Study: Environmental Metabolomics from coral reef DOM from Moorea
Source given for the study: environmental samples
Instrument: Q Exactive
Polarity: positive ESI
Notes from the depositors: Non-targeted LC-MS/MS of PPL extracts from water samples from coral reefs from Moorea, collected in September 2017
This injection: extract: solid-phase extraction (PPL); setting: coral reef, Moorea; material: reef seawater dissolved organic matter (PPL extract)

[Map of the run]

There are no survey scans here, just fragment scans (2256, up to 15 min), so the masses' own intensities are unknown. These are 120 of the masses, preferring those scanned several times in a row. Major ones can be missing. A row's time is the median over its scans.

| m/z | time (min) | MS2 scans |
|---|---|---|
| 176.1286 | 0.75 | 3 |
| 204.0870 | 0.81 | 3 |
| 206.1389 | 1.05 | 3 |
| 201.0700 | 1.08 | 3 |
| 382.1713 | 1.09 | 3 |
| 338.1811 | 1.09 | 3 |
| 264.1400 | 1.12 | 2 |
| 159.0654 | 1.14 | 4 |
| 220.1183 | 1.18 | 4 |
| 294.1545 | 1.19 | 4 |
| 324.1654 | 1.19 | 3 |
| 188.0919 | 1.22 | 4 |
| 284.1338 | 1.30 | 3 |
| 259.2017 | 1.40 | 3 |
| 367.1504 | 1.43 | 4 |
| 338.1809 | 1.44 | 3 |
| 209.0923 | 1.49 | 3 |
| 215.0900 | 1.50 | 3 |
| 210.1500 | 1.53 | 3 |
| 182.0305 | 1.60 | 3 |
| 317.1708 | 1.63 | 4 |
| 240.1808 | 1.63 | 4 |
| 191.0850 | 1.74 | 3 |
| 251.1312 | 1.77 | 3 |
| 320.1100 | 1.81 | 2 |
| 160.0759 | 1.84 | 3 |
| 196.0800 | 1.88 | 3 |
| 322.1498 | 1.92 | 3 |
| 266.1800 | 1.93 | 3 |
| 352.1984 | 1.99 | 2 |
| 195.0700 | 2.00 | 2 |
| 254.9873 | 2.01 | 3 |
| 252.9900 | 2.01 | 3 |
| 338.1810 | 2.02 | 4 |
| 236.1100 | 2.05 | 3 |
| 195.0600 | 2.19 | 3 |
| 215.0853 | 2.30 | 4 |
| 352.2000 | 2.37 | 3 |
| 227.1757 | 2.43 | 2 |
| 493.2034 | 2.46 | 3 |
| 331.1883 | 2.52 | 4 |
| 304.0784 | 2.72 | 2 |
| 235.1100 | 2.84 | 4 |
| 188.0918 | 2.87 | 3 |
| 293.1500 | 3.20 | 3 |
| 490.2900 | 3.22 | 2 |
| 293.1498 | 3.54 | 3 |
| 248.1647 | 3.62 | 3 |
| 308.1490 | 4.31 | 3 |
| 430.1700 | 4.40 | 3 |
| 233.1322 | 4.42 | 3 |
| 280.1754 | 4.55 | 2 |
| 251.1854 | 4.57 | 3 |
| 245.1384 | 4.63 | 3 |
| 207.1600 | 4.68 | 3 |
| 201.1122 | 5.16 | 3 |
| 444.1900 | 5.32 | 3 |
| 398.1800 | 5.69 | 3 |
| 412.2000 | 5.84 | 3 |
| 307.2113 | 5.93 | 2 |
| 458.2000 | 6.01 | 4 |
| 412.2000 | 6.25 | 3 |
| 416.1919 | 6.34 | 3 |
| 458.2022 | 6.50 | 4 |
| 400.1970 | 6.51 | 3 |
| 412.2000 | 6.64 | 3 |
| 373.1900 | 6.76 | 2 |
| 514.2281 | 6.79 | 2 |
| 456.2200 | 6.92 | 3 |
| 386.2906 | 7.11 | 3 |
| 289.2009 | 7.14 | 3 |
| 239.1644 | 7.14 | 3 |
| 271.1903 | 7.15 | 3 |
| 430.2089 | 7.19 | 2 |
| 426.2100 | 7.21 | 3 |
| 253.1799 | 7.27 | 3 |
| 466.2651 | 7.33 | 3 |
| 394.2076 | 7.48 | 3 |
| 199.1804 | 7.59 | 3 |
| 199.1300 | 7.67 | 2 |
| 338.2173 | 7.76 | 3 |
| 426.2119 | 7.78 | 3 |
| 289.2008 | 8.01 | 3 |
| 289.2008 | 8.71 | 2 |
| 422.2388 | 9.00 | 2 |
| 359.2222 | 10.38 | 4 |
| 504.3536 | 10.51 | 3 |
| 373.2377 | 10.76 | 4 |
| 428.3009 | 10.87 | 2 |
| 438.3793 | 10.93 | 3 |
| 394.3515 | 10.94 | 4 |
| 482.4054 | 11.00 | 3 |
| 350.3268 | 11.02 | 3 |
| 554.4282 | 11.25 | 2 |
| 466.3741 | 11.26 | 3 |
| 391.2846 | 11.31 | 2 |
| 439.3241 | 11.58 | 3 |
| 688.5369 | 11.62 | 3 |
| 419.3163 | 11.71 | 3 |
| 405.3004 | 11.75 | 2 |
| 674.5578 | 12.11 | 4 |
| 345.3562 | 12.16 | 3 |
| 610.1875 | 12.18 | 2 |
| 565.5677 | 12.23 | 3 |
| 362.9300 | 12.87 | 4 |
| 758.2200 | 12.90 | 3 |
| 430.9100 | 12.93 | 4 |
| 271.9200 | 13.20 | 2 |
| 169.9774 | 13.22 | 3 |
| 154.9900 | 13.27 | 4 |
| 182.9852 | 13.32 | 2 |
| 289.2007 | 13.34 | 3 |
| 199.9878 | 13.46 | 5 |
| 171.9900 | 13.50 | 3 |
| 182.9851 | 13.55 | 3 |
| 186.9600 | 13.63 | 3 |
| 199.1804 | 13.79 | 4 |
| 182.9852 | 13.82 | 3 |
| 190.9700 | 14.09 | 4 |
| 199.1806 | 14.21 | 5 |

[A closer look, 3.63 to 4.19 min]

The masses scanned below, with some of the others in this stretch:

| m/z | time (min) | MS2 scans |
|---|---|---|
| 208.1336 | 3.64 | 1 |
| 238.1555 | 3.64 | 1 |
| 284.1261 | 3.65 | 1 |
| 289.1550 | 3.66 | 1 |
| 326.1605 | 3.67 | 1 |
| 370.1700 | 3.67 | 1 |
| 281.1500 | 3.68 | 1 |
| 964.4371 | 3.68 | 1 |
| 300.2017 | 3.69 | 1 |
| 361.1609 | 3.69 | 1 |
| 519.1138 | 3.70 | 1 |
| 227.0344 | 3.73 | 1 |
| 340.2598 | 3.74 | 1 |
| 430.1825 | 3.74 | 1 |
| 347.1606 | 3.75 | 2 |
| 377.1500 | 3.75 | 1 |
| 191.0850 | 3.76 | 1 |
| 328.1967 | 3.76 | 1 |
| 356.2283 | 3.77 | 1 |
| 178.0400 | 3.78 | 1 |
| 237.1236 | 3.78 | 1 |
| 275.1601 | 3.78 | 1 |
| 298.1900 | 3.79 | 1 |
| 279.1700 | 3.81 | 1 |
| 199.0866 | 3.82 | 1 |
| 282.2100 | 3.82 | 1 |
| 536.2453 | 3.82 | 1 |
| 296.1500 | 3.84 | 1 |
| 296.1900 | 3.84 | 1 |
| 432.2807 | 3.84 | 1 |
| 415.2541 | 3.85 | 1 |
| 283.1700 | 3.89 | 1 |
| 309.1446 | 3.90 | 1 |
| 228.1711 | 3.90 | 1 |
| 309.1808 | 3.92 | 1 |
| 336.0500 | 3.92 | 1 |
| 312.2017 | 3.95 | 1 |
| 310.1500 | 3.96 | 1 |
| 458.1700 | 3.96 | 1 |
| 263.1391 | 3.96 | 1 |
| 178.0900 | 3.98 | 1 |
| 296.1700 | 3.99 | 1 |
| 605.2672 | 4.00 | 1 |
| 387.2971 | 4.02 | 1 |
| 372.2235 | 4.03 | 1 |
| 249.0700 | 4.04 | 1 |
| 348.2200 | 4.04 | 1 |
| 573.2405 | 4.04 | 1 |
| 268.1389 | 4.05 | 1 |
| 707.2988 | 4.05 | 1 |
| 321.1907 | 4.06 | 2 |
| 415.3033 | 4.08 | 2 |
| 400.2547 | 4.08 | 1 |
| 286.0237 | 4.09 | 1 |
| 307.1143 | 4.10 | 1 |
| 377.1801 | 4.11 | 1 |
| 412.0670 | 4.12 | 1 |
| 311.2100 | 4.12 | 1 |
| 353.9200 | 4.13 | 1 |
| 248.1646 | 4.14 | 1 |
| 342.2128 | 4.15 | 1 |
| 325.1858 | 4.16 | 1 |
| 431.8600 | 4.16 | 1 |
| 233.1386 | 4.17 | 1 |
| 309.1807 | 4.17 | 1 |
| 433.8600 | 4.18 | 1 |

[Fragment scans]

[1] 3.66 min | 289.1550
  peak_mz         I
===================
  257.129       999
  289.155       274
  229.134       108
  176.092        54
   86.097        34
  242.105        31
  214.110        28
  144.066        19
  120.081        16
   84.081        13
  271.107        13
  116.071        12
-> Tentatively COC(=O)c1ccc(C)cc1C1=NC(C)(C(C)C)C(=O)N1 (C16H20N2O3, [M+H]+). (p = 0.62).
Peaks: 229.134 C14H17N2O+ (C2H4O2 lost); 257.129 C15H17N2O2+ (CH4O lost); 289.155 precursor
Ranked candidates for C16H20N2O3 [M+H]+: COC(=O)c1ccc(C)cc1C1=NC(C)(C(C)C)C(=O)N1 0.62; Imazamethabenz methyl (meta), COC(=O)c1cc(C)ccc1C1=NC(C)(C(C)C)C(=O)N1 0.16; Rollipyrrole, C=CC1=C(C)C(=O)NC1(C=C1NC(=O)C(CC)=C1C)OC 0.06; CCC1=C(C)C(=O)NC1=Cc1[nH]c(C)c(C(=O)OC)c1C 0.04; something else 0.12

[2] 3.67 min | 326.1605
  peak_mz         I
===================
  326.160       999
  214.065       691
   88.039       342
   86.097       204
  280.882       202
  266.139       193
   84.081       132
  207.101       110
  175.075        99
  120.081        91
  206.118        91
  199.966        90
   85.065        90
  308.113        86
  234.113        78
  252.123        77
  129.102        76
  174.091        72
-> Ion formula probably C16H24NO6+. (p = 0.72).
Peaks: 84.081 C5H10N+; 85.065 C5H9O+; 86.097 C5H12N+; 88.039 C3H6NO2+; 120.081 C8H10N+; 174.091 C11H12NO+ (C5H12O5 lost); 175.075 C11H11O2+ (C5H13NO4 lost); 206.118 C12H16NO2+ (C4H8O4 lost); 207.101 C12H15O3+ (C4H9NO3 lost); 234.113 C13H16NO3+ (C3H8O3 lost); 252.123 C13H18NO4+ (C3H6O2 lost); 266.139 C14H20NO4+ (C2H4O2 lost); 326.160 precursor

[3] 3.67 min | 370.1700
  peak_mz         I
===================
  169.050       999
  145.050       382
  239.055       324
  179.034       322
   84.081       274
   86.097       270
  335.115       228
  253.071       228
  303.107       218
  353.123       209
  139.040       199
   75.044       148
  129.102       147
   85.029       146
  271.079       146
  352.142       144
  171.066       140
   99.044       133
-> Composition C14H28NO10+; not identified further. (p = 0.91).
Peaks: 75.044 C3H7O2+; 85.029 C4H5O2+; 99.044 C5H7O2+; 139.040 C7H7O3+; 145.050 C6H9O4+; 169.050 C8H9O4+; 171.066 C8H11O4+; 179.034 C9H7O4+; 239.055 C11H11O6+; 253.071 C12H13O6+; 303.107 C13H19O8+

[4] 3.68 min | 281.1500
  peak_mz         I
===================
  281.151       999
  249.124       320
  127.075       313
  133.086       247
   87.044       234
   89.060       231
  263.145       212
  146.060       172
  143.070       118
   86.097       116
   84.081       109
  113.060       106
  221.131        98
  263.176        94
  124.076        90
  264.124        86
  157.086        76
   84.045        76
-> Composition C14H21N2O4+; not identified further. (p = 0.91).
Peaks: 84.045 C4H6NO+ (C10H15NO3 lost); 84.081 C5H10N+ (C9H11NO4 lost); 86.097 C5H12N+ (C9H9NO4 lost); 87.044 C4H7O2+ (C10H14N2O2 lost); 113.060 C6H9O2+ (C8H12N2O2 lost); 124.076 C7H10NO+ (C7H11NO3 lost); 127.075 C7H11O2+ (C7H10N2O2 lost); 143.070 C7H11O3+ (C7H10N2O lost); 146.060 C9H8NO+ (C5H13NO3 lost); 157.086 C8H13O3+ (C6H8N2O lost); 249.124 C13H17N2O3+ (CH4O lost); 264.124 C14H18NO4+ (NH3 lost); 281.151 precursor

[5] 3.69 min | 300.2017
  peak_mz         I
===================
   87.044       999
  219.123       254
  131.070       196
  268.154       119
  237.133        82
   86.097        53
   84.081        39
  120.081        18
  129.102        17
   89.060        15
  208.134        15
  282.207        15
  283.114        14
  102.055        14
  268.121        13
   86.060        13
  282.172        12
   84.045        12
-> Tentatively Hexaethylene glycol, OCCOCCOCCOCCOCCOCCO (C12H26O7, [M+NH4]+). (p = 0.60).
Peaks: 87.044 C4H7O2+; 131.070 C6H11O3+; 219.123 C10H19O5+; 237.133 C10H21O6+
Ranked candidates for C12H26O7 [M+NH4]+: Hexaethylene glycol, OCCOCCOCCOCCOCCOCCO 0.60; something else 0.40

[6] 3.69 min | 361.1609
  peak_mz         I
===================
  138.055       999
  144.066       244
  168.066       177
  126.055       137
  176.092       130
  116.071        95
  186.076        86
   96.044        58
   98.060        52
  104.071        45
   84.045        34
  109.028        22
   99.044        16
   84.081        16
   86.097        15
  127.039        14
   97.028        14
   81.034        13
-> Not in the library, but it fragments like (anNAM)-A (CC(=O)NC1C2OCC(O2)C(O)C1OC(C)C(=O)NC(C)C(=O)O) offset by +14.0157 = +CH2. Likely C15H24N2O8, observed as [M+H]+. The link is tentative.
Peaks: 84.045 C4H6NO+; 84.081 C5H10N+; 86.097 C5H12N+; 98.060 C5H8NO+; 104.071 C4H10NO2+; 126.055 C6H8NO2+; 138.055 C7H8NO2+; 144.066 C6H10NO3+; 168.066 C8H10NO3+ (C7H15NO5 lost); 176.092 C7H14NO4+ (C8H11NO4 lost); 186.076 C8H12NO4+ (C7H13NO4 lost)

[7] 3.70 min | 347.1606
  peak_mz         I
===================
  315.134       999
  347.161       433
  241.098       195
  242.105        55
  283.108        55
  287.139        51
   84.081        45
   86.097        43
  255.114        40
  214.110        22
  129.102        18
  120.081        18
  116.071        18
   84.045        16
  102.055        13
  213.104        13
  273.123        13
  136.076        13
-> [M+H]+ of C18H22N2O5; a weak lead is COc1cc(-c2nc3c(n2O)C(=O)CC(C)(C)C3)cc(OC)c1OC or something close to it. (p = 0.52).
Peaks: 84.081 C5H10N+; 86.097 C5H12N+; 241.098 C14H13N2O2+ (C4H10O3 lost); 255.114 C15H15N2O2+ (C3H8O3 lost); 283.108 C16H15N2O3+; 287.139 C16H19N2O3+ (C2H4O2 lost); 315.134 C17H19N2O4+ (CH4O lost); 347.161 precursor

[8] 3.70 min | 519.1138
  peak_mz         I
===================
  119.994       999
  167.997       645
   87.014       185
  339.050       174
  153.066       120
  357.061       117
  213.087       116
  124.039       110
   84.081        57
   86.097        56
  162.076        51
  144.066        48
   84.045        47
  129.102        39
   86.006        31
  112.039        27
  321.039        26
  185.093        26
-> Precursor loses C6H10O5 to 357.061, C6H12O6 to 339.050. Fragments with one fitting formula: 162.076 C6H12NO4+, 153.066 C7H9N2O2+, 124.039 C6H6NO2+, 86.097 C5H12N+, 84.081 C5H10N+.

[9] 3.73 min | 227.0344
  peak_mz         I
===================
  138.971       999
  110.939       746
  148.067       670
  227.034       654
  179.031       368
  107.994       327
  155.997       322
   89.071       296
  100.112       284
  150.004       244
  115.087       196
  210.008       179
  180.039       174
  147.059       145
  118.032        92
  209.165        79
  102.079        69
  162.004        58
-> Precursor loses NH3 to 210.008, CH4S to 179.031. Fragments with one fitting formula: 89.071 C3H9N2O+.

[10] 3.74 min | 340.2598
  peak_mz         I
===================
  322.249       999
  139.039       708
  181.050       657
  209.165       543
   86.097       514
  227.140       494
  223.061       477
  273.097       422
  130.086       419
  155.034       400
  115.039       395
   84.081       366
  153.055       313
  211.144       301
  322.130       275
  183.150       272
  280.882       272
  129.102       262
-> Precursor loses H2O to 322.249. Fragments with one fitting formula: 153.055 C8H9O3+, 139.039 C7H7O3+, 130.086 C6H12NO2+, 129.102 C6H13N2O+, 115.039 C5H7O3+, 86.097 C5H12N+, 84.081 C5H10N+. Possible markers: 86.097 (leucine or isoleucine immonium), 84.081 (lysine or pipecolate immonium).

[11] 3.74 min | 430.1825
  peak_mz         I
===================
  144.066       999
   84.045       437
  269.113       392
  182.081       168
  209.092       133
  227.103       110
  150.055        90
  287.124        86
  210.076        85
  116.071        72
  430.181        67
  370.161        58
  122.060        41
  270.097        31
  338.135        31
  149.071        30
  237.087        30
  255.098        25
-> Ion formula probably C18H28N3O9+. (p = 0.54).
Peaks: 84.045 C4H6NO+; 116.071 C5H10NO2+; 122.060 C7H8NO+; 144.066 C6H10NO3+; 150.055 C8H8NO2+; 182.081 C9H12NO3+; 209.092 C10H13N2O3+; 210.076 C10H12NO4+; 227.103 C10H15N2O4+; 269.113 C12H17N2O5+ (C6H11NO4 lost); 287.124 C12H19N2O6+ (C6H9NO3 lost); 370.161 C16H24N3O7+ (C2H4O2 lost); 430.181 precursor

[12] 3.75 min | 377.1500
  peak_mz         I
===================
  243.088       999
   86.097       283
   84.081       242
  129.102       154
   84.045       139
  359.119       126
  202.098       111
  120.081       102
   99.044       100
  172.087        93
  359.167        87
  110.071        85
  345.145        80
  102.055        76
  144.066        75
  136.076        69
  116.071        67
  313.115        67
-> Fragments with one fitting formula: 172.087 C10H10N3+, 144.066 C6H10NO3+, 136.076 C8H10NO+, 129.102 C6H13N2O+, 120.081 C8H10N+, 116.071 C5H10NO2+, 110.071 C5H8N3+, 102.055 C4H8NO2+, 99.044 C5H7O2+, 86.097 C5H12N+, 84.081 C5H10N+, 84.045 C4H6NO+. Possible markers: 86.097 (leucine or isoleucine immonium), 84.081 (lysine or pipecolate immonium).

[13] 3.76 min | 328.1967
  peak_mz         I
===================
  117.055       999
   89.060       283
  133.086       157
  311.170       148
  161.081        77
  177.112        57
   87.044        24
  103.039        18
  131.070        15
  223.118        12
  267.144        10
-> Likely COC(=O)COCCOCCOCCOCCOCCO (C13H26O8, [M+NH4]+). (p = 0.73).
Peaks: 89.060 C4H9O2+; 117.055 C5H9O3+; 133.086 C6H13O3+ (C7H17NO5 lost); 161.081 C7H13O4+; 177.112 C8H17O4+ (C5H13NO4 lost); 311.170 C13H27O8+ (NH3 lost)
Ranked candidates for C13H26O8 [M+NH4]+: COC(=O)COCCOCCOCCOCCOCCO 0.73; something else 0.27

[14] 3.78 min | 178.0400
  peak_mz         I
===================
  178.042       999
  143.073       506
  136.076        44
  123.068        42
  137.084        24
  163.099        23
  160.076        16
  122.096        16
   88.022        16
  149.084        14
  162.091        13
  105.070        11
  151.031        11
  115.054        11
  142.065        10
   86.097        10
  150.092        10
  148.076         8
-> Likely formula C10H8ClN ([M+H]+, ion C10H9ClN+). (p = 0.79).
Peaks: 143.073 C10H9N+•; 178.042 precursor
Ranked candidates for C10H8ClN [M+H]+: 5-chloro-3-ethenyl-1H-indole, C=Cc1c[nH]c2ccc(Cl)cc12 0.12; 4-chloro-2-phenyl-1H-pyrrole, Clc1c[nH]c(-c2ccccc2)c1 0.11; something else 0.77

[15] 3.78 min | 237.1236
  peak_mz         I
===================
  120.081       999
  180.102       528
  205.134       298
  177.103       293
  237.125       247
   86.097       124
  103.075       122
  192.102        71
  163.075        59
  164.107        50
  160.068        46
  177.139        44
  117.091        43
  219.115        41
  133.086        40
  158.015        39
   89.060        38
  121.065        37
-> [M+H]+ of C12H16N2O3; a weak lead is methyl (2S)-2-[(2-aminoacetyl)amino]-3-phenylpropanoate, COC(=O)C(Cc1ccccc1)NC(=O)CN or something close to it. (p = 0.52).
Peaks: 86.097 C5H12N+ (C7H5NO3 lost); 103.075 C5H11O2+ (C7H6N2O lost); 117.091 C6H13O2+ (C6H4N2O lost); 120.081 C8H10N+ (C4H7NO3 lost); 163.075 C10H11O2+ (C2H6N2O lost); 164.107 C10H14NO+ (C2H3NO2 lost); 177.103 C10H13N2O+ (C2H4O2 lost); 180.102 C10H14NO2+ (C2H3NO lost); 192.102 C11H14NO2+ (CH3NO lost); 237.125 precursor

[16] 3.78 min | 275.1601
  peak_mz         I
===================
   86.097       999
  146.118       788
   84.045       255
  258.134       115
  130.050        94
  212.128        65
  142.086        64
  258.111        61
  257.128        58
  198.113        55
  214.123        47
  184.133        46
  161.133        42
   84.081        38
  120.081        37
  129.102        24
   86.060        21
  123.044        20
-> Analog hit: gamma-Glutamylleucine | CC(C)CC(N=C(O)CCC(N)C(=O)O)C(=O)O | [M+H]+ | delta +14.0157 | +CH2. Formula C12H22N2O5, [M+H]+. Likely change: one more CH2 (methylated form or homolog). The formula is firmer than the structure.
Peaks: 84.045 C4H6NO+ (C8H17NO4 lost); 86.060 C4H8NO+ (C8H15NO4 lost); 86.097 C5H12N+ (C7H11NO5 lost); 130.050 C5H8NO3+ (C7H15NO2 lost); 146.118 C7H16NO2+ (C5H7NO3 lost); 184.133 C10H18NO2+ (C2H5NO3 lost); 198.113 C10H16NO3+ (C2H7NO2 lost); 212.128 C11H18NO3+ (CH5NO2 lost); 258.134 C12H20NO5+ (NH3 lost)

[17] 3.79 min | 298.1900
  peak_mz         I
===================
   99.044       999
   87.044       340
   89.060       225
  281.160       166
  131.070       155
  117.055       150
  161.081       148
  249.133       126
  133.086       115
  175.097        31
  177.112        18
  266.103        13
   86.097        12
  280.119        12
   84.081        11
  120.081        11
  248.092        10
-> Fragments with one fitting formula: 133.086 C6H13O3+, 89.060 C4H9O2+, 87.044 C4H7O2+. Possible markers: 89.060 (polyethylene glycol unit).

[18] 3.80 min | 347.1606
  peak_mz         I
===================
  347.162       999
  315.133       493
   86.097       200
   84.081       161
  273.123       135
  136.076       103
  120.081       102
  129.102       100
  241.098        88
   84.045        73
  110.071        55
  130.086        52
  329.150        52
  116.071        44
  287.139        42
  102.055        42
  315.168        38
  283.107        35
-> Ion formula probably C18H23N2O5+. (p = 0.82).
Peaks: 84.045 C4H6NO+; 84.081 C5H10N+; 86.097 C5H12N+; 102.055 C4H8NO2+; 116.071 C5H10NO2+; 120.081 C8H10N+; 129.102 C6H13N2O+; 130.086 C6H12NO2+; 136.076 C8H10NO+; 241.098 C14H13N2O2+ (C4H10O3 lost); 273.123 C15H17N2O3+ (C3H6O2 lost); 283.107 C16H15N2O3+; 287.139 C16H19N2O3+ (C2H4O2 lost); 315.133 C17H19N2O4+ (CH4O lost); 329.150 C18H21N2O4+ (H2O lost); 347.162 precursor

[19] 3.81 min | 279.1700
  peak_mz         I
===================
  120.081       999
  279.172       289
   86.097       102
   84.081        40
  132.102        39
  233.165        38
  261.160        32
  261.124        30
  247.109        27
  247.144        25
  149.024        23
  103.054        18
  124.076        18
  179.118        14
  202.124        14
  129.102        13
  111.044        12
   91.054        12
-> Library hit: H-Phe-Leu-OH; C15H22N2O3; [M+H]+; CC(C)CC(NC(=O)C(N)Cc1ccccc1)C(=O)O. Ambiguous: Phenylalanylisoleucine (CCC(C)C(NC(=O)C(N)Cc1ccccc1)C(=O)O) fits too.
Peaks: 84.081 C5H10N+ (C10H13NO3 lost); 86.097 C5H12N+ (C10H11NO3 lost); 103.054 C8H7+ (C7H16N2O3 lost); 120.081 C8H10N+ (C7H13NO3 lost); 129.102 C6H13N2O+ (C9H10O2 lost); 132.102 C6H14NO2+ (C9H9NO lost); 233.165 C14H21N2O+ (CH2O2 lost); 279.172 precursor

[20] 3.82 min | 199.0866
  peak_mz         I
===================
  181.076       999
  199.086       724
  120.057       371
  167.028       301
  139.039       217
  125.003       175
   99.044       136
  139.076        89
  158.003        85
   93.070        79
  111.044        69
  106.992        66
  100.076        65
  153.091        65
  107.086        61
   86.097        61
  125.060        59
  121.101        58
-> Likely formula C12H10N2O ([M+H]+, ion C12H11N2O+). (p = 0.98).
Peaks: 120.057 C8H8O+•; 181.076 C12H9N2+ (H2O lost); 199.086 precursor

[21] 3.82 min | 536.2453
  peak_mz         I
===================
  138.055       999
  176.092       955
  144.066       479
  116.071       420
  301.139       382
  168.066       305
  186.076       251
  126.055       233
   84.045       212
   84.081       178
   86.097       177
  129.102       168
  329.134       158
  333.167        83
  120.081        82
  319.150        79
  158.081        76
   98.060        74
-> Likely formula C22H37N3O12 ([M+H]+, ion C22H38N3O12+). (p = 0.96). Class: Saccharolipids.
Peaks: 84.045 C4H6NO+; 84.081 C5H10N+; 86.097 C5H12N+; 98.060 C5H8NO+; 116.071 C5H10NO2+; 120.081 C8H10N+; 126.055 C6H8NO2+; 129.102 C6H13N2O+; 138.055 C7H8NO2+; 144.066 C6H10NO3+; 158.081 C7H12NO3+; 168.066 C8H10NO3+; 176.092 C7H14NO4+; 186.076 C8H12NO4+; 301.139 C13H21N2O6+; 319.150 C13H23N2O7+; 329.134 C14H21N2O7+; 333.167 C14H25N2O7+
Ranked candidates for C22H37N3O12 [M+H]+: COC(=O)CCC(NC(=O)C(C)NC(=O)C(C)OC1C(O)C(CO)OC(OC)C1NC(C)=O)C(=O)OC (in silico) 0.15; something else 0.85

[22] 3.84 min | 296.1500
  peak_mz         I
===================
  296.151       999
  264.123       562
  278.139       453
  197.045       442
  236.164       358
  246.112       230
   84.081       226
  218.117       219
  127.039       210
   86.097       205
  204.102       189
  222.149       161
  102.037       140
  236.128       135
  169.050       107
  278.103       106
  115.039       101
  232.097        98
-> Composition C15H22NO5+; not identified further. (p = 0.99).
Peaks: 84.081 C5H10N+; 86.097 C5H12N+; 115.039 C5H7O3+ (C10H15NO2 lost); 127.039 C6H7O3+ (C9H15NO2 lost); 169.050 C8H9O4+ (C7H13NO lost); 197.045 C9H9O5+ (C6H13N lost); 204.102 C12H14NO2+ (C3H8O3 lost); 218.117 C13H16NO2+ (C2H6O3 lost); 222.149 C13H20NO2+ (C2H2O3 lost); 232.097 C13H14NO3+; 236.128 C13H18NO3+ (C2H4O2 lost); 246.112 C14H16NO3+; 264.123 C14H18NO4+ (CH4O lost); 278.139 C15H20NO4+ (H2O lost); 296.151 precursor

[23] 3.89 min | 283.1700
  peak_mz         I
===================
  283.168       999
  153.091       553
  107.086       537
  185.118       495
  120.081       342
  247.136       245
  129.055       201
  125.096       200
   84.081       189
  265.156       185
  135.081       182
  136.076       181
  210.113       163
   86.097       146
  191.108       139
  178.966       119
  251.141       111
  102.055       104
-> Fragments with one fitting formula: 135.081 C9H11O+, 125.096 C8H13O+, 120.081 C8H10N+, 107.086 C8H11+, 86.097 C5H12N+, 84.081 C5H10N+. Possible markers: 120.081 (phenylalanine immonium), 86.097 (leucine or isoleucine immonium), 84.081 (lysine or pipecolate immonium).

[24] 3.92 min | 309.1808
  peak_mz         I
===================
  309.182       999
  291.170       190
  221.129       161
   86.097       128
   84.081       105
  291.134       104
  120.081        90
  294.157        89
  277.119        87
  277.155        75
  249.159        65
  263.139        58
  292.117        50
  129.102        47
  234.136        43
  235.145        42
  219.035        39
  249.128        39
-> Ion formula probably C16H25N2O4+. This ion alone may not settle the call. (p = 0.68).
Peaks: 84.081 C5H10N+; 86.097 C5H12N+; 120.081 C8H10N+ (C8H15NO4 lost); 129.102 C6H13N2O+ (C10H12O3 lost); 221.129 C12H17N2O2+ (C4H8O2 lost); 234.136 C13H18N2O2+•; 235.145 C13H19N2O2+ (C3H6O2 lost); 249.159 C14H21N2O2+ (C2H4O2 lost); 263.139 C14H19N2O3+ (C2H6O lost); 277.155 C15H21N2O3+ (CH4O lost); 291.170 C16H23N2O3+ (H2O lost); 294.157 C15H22N2O4+•; 309.182 precursor

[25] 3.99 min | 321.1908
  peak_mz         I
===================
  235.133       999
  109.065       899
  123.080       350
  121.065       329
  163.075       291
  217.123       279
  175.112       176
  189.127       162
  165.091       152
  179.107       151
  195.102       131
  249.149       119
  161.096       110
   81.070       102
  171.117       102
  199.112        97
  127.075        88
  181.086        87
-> Likely formula C15H28O7 ([M+H]+, ion C15H29O7+). (p = 0.83).
Peaks: 81.070 C6H9+; 109.065 C7H9O+; 121.065 C8H9O+; 123.080 C8H11O+; 127.075 C7H11O2+ (C8H18O5 lost); 161.096 C11H13O+; 163.075 C10H11O2+; 165.091 C10H13O2+; 171.117 C13H15+; 175.112 C12H15O+; 189.127 C13H17O+; 217.123 C14H17O2+; 235.133 C14H19O3+; 249.149 C15H21O3+

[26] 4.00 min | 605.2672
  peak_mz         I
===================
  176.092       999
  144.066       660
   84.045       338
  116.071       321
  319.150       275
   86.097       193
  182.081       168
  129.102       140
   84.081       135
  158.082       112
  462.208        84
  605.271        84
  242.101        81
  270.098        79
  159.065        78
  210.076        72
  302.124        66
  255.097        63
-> Likely formula C25H40N4O13 ([M+H]+, ion C25H41N4O13+). (p = 0.97).
Peaks: 84.045 C4H6NO+; 84.081 C5H10N+; 86.097 C5H12N+; 116.071 C5H10NO2+; 129.102 C6H13N2O+; 144.066 C6H10NO3+; 158.082 C7H12NO3+; 159.065 C7H11O4+; 176.092 C7H14NO4+; 182.081 C9H12NO3+; 210.076 C10H12NO4+; 270.098 C12H16NO6+; 302.124 C13H20NO7+; 319.150 C13H23N2O7+; 462.208 C19H32N3O10+ (C6H9NO3 lost); 605.271 precursor
Ranked candidates for C25H40N4O13 [M+H]+: COC(=O)CCC(NC(=O)CCC(NC(=O)CCC(NC(=O)CCC(N)C(=O)OC)C(=O)OC)C(=O)OC)C(=O)OC (in silico) 0.15; something else 0.85

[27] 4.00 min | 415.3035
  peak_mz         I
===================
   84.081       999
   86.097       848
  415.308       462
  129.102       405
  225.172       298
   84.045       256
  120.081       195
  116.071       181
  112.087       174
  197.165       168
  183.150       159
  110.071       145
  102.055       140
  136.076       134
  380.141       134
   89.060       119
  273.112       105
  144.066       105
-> Likely formula C19H38N6O4 ([M+H]+, ion C19H39N6O4+). This scan alone may not settle the call. (p = 0.83).
Peaks: 84.045 C4H6NO+; 84.081 C5H10N+; 86.097 C5H12N+; 102.055 C4H8NO2+; 110.071 C5H8N3+; 112.087 C5H10N3+; 116.071 C5H10NO2+; 120.081 C8H10N+; 129.102 C6H13N2O+; 136.076 C8H10NO+; 144.066 C6H10NO3+; 183.150 C10H19N2O+; 197.165 C11H21N2O+; 415.308 precursor

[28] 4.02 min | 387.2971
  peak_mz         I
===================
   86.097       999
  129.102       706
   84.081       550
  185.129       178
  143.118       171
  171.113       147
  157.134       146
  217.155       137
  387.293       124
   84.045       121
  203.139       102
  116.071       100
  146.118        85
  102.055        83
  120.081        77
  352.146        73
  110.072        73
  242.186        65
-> Likely formula C19H38N4O4 ([M+H]+, ion C19H39N4O4+). (p = 0.93). Class: Polypeptides.
Peaks: 84.045 C4H6NO+; 84.081 C5H10N+; 86.097 C5H12N+; 102.055 C4H8NO2+; 110.072 C5H8N3+; 116.071 C5H10NO2+; 120.081 C8H10N+; 129.102 C6H13N2O+; 143.118 C7H15N2O+; 146.118 C7H16NO2+; 157.134 C8H17N2O+; 171.113 C8H15N2O2+; 185.129 C9H17N2O2+; 203.139 C9H19N2O3+ (C10H20N2O lost); 217.155 C10H21N2O3+ (C9H18N2O lost); 242.186 C12H24N3O2+ (C7H15NO2 lost); 387.293 precursor

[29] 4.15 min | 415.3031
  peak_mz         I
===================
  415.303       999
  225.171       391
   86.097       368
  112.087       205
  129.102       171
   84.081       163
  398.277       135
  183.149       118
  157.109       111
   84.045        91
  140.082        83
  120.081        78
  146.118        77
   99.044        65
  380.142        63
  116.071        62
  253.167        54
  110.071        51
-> Likely formula C19H38N6O4 ([M+H]+, ion C19H39N6O4+). (p = 0.97).
Peaks: 84.045 C4H6NO+; 84.081 C5H10N+; 86.097 C5H12N+; 99.044 C5H7O2+; 110.071 C5H8N3+; 112.087 C5H10N3+; 116.071 C5H10NO2+; 120.081 C8H10N+; 129.102 C6H13N2O+; 140.082 C6H10N3O+; 146.118 C7H16NO2+; 157.109 C6H13N4O+; 183.149 C10H19N2O+; 225.171 C11H21N4O+ (C8H18N2O3 lost); 253.167 C12H21N4O2+ (C7H18N2O2 lost); 398.277 C19H36N5O4+ (NH3 lost); 415.303 precursor

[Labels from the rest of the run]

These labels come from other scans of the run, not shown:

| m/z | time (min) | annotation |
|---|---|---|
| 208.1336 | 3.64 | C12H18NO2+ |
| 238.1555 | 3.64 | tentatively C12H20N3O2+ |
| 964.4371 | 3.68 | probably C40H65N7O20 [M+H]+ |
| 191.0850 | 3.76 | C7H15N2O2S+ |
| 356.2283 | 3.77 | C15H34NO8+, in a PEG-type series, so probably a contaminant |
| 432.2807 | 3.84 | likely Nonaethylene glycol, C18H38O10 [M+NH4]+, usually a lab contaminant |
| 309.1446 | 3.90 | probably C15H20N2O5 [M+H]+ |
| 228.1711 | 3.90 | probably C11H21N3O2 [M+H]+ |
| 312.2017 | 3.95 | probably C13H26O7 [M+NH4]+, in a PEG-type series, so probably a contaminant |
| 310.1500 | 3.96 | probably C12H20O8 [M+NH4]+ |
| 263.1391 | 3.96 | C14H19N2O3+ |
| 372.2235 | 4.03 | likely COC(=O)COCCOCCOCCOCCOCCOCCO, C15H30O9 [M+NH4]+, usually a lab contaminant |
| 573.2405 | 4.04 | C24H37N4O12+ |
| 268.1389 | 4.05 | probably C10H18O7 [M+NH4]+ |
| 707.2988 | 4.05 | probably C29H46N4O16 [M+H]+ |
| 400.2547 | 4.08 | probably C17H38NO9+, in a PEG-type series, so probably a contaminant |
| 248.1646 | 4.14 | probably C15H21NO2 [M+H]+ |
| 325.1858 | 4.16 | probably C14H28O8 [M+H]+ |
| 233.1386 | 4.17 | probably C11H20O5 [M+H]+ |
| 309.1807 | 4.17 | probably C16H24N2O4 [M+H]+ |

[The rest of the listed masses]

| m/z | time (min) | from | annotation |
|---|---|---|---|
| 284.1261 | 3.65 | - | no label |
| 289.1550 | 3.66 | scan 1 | tentatively COC(=O)c1ccc(C)cc1C1=NC(C)(C(C)C)C(=O)N1, C16H20N2O3 [M+H]+ |
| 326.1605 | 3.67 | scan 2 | tentatively C16H24NO6+ |
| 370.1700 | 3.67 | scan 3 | C14H28NO10+ |
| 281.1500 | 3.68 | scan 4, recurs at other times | C14H21N2O4+ (perhaps background, or a peak's tail) |
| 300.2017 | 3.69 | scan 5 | tentatively Hexaethylene glycol, C12H26O7 [M+NH4]+, usually a lab contaminant |
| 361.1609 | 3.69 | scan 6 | probably C15H24N2O8 [M+H]+ |
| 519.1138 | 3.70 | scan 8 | no label |
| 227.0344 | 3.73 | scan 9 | no label |
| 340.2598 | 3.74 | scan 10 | no label |
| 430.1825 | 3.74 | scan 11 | tentatively C18H28N3O9+ |
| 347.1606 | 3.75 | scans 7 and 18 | tentatively COc1cc(-c2nc3c(n2O)C(=O)CC(C)(C)C3)cc(OC)c1OC or an isomer, C18H22N2O5 [M+H]+ |
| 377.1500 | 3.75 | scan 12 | no label |
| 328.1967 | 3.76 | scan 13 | likely COC(=O)COCCOCCOCCOCCOCCO, C13H26O8 [M+NH4]+, usually a lab contaminant |
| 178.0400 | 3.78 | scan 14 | probably C10H8ClN [M+H]+ |
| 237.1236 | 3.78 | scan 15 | tentatively methyl (2S)-2-[(2-aminoacetyl)amino]-3-phenylpropanoate or an isomer, C12H16N2O3 [M+H]+ |
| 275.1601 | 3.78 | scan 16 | probably C12H22N2O5 [M+H]+ |
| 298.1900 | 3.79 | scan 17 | no label |
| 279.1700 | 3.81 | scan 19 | putatively H-Phe-Leu-OH or an isomer, C15H22N2O3 [M+H]+ |
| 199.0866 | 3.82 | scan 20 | probably C12H10N2O [M+H]+ |
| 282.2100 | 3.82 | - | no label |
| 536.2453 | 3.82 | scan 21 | probably C22H37N3O12 [M+H]+ |
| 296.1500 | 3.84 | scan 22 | C15H22NO5+ |
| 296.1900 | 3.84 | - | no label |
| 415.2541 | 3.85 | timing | probably [M+H]+ of the molecule that gives 432.2807 (likely Nonaethylene glycol), usually a lab contaminant |
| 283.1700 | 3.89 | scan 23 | no label |
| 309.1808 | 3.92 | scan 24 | tentatively C16H25N2O4+ |
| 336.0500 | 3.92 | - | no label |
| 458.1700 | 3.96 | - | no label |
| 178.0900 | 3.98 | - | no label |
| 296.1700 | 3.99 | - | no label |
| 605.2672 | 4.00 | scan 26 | probably C25H40N4O13 [M+H]+ |
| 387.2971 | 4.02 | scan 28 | probably C19H38N4O4 [M+H]+ |
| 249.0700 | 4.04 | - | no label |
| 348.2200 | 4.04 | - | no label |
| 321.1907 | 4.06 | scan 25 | probably C15H28O7 [M+H]+ |
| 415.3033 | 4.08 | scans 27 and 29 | probably C19H38N6O4 [M+H]+ |
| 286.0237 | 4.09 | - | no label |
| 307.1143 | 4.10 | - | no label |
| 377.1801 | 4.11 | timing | probably [M+Na]+ of the molecule that gives 372.2235 (likely COC(=O)COCCOCCOCCOCCOCCOCCO), usually a lab contaminant |
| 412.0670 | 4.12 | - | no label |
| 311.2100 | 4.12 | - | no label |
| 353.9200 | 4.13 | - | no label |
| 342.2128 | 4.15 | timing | probably [M+NH4]+ of the molecule that gives 325.1858 (C14H28O8) |
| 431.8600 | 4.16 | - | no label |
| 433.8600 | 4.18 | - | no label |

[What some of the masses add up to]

- At 3.84 min, 2 masses probably come from one molecule, likely Nonaethylene glycol (C18H38O10), usually a lab contaminant: 432.2807 [M+NH4]+ and 415.2541 [M+H]+.
- At 4.03 min, 2 masses probably come from one molecule, likely COC(=O)COCCOCCOCCOCCOCCOCCO (C15H30O9), usually a lab contaminant: 372.2235 [M+NH4]+ and 377.1801 [M+Na]+.
- At 4.16 min, 2 masses probably come from one molecule, C14H28O8: 325.1858 [M+H]+ and 342.2128 [M+NH4]+.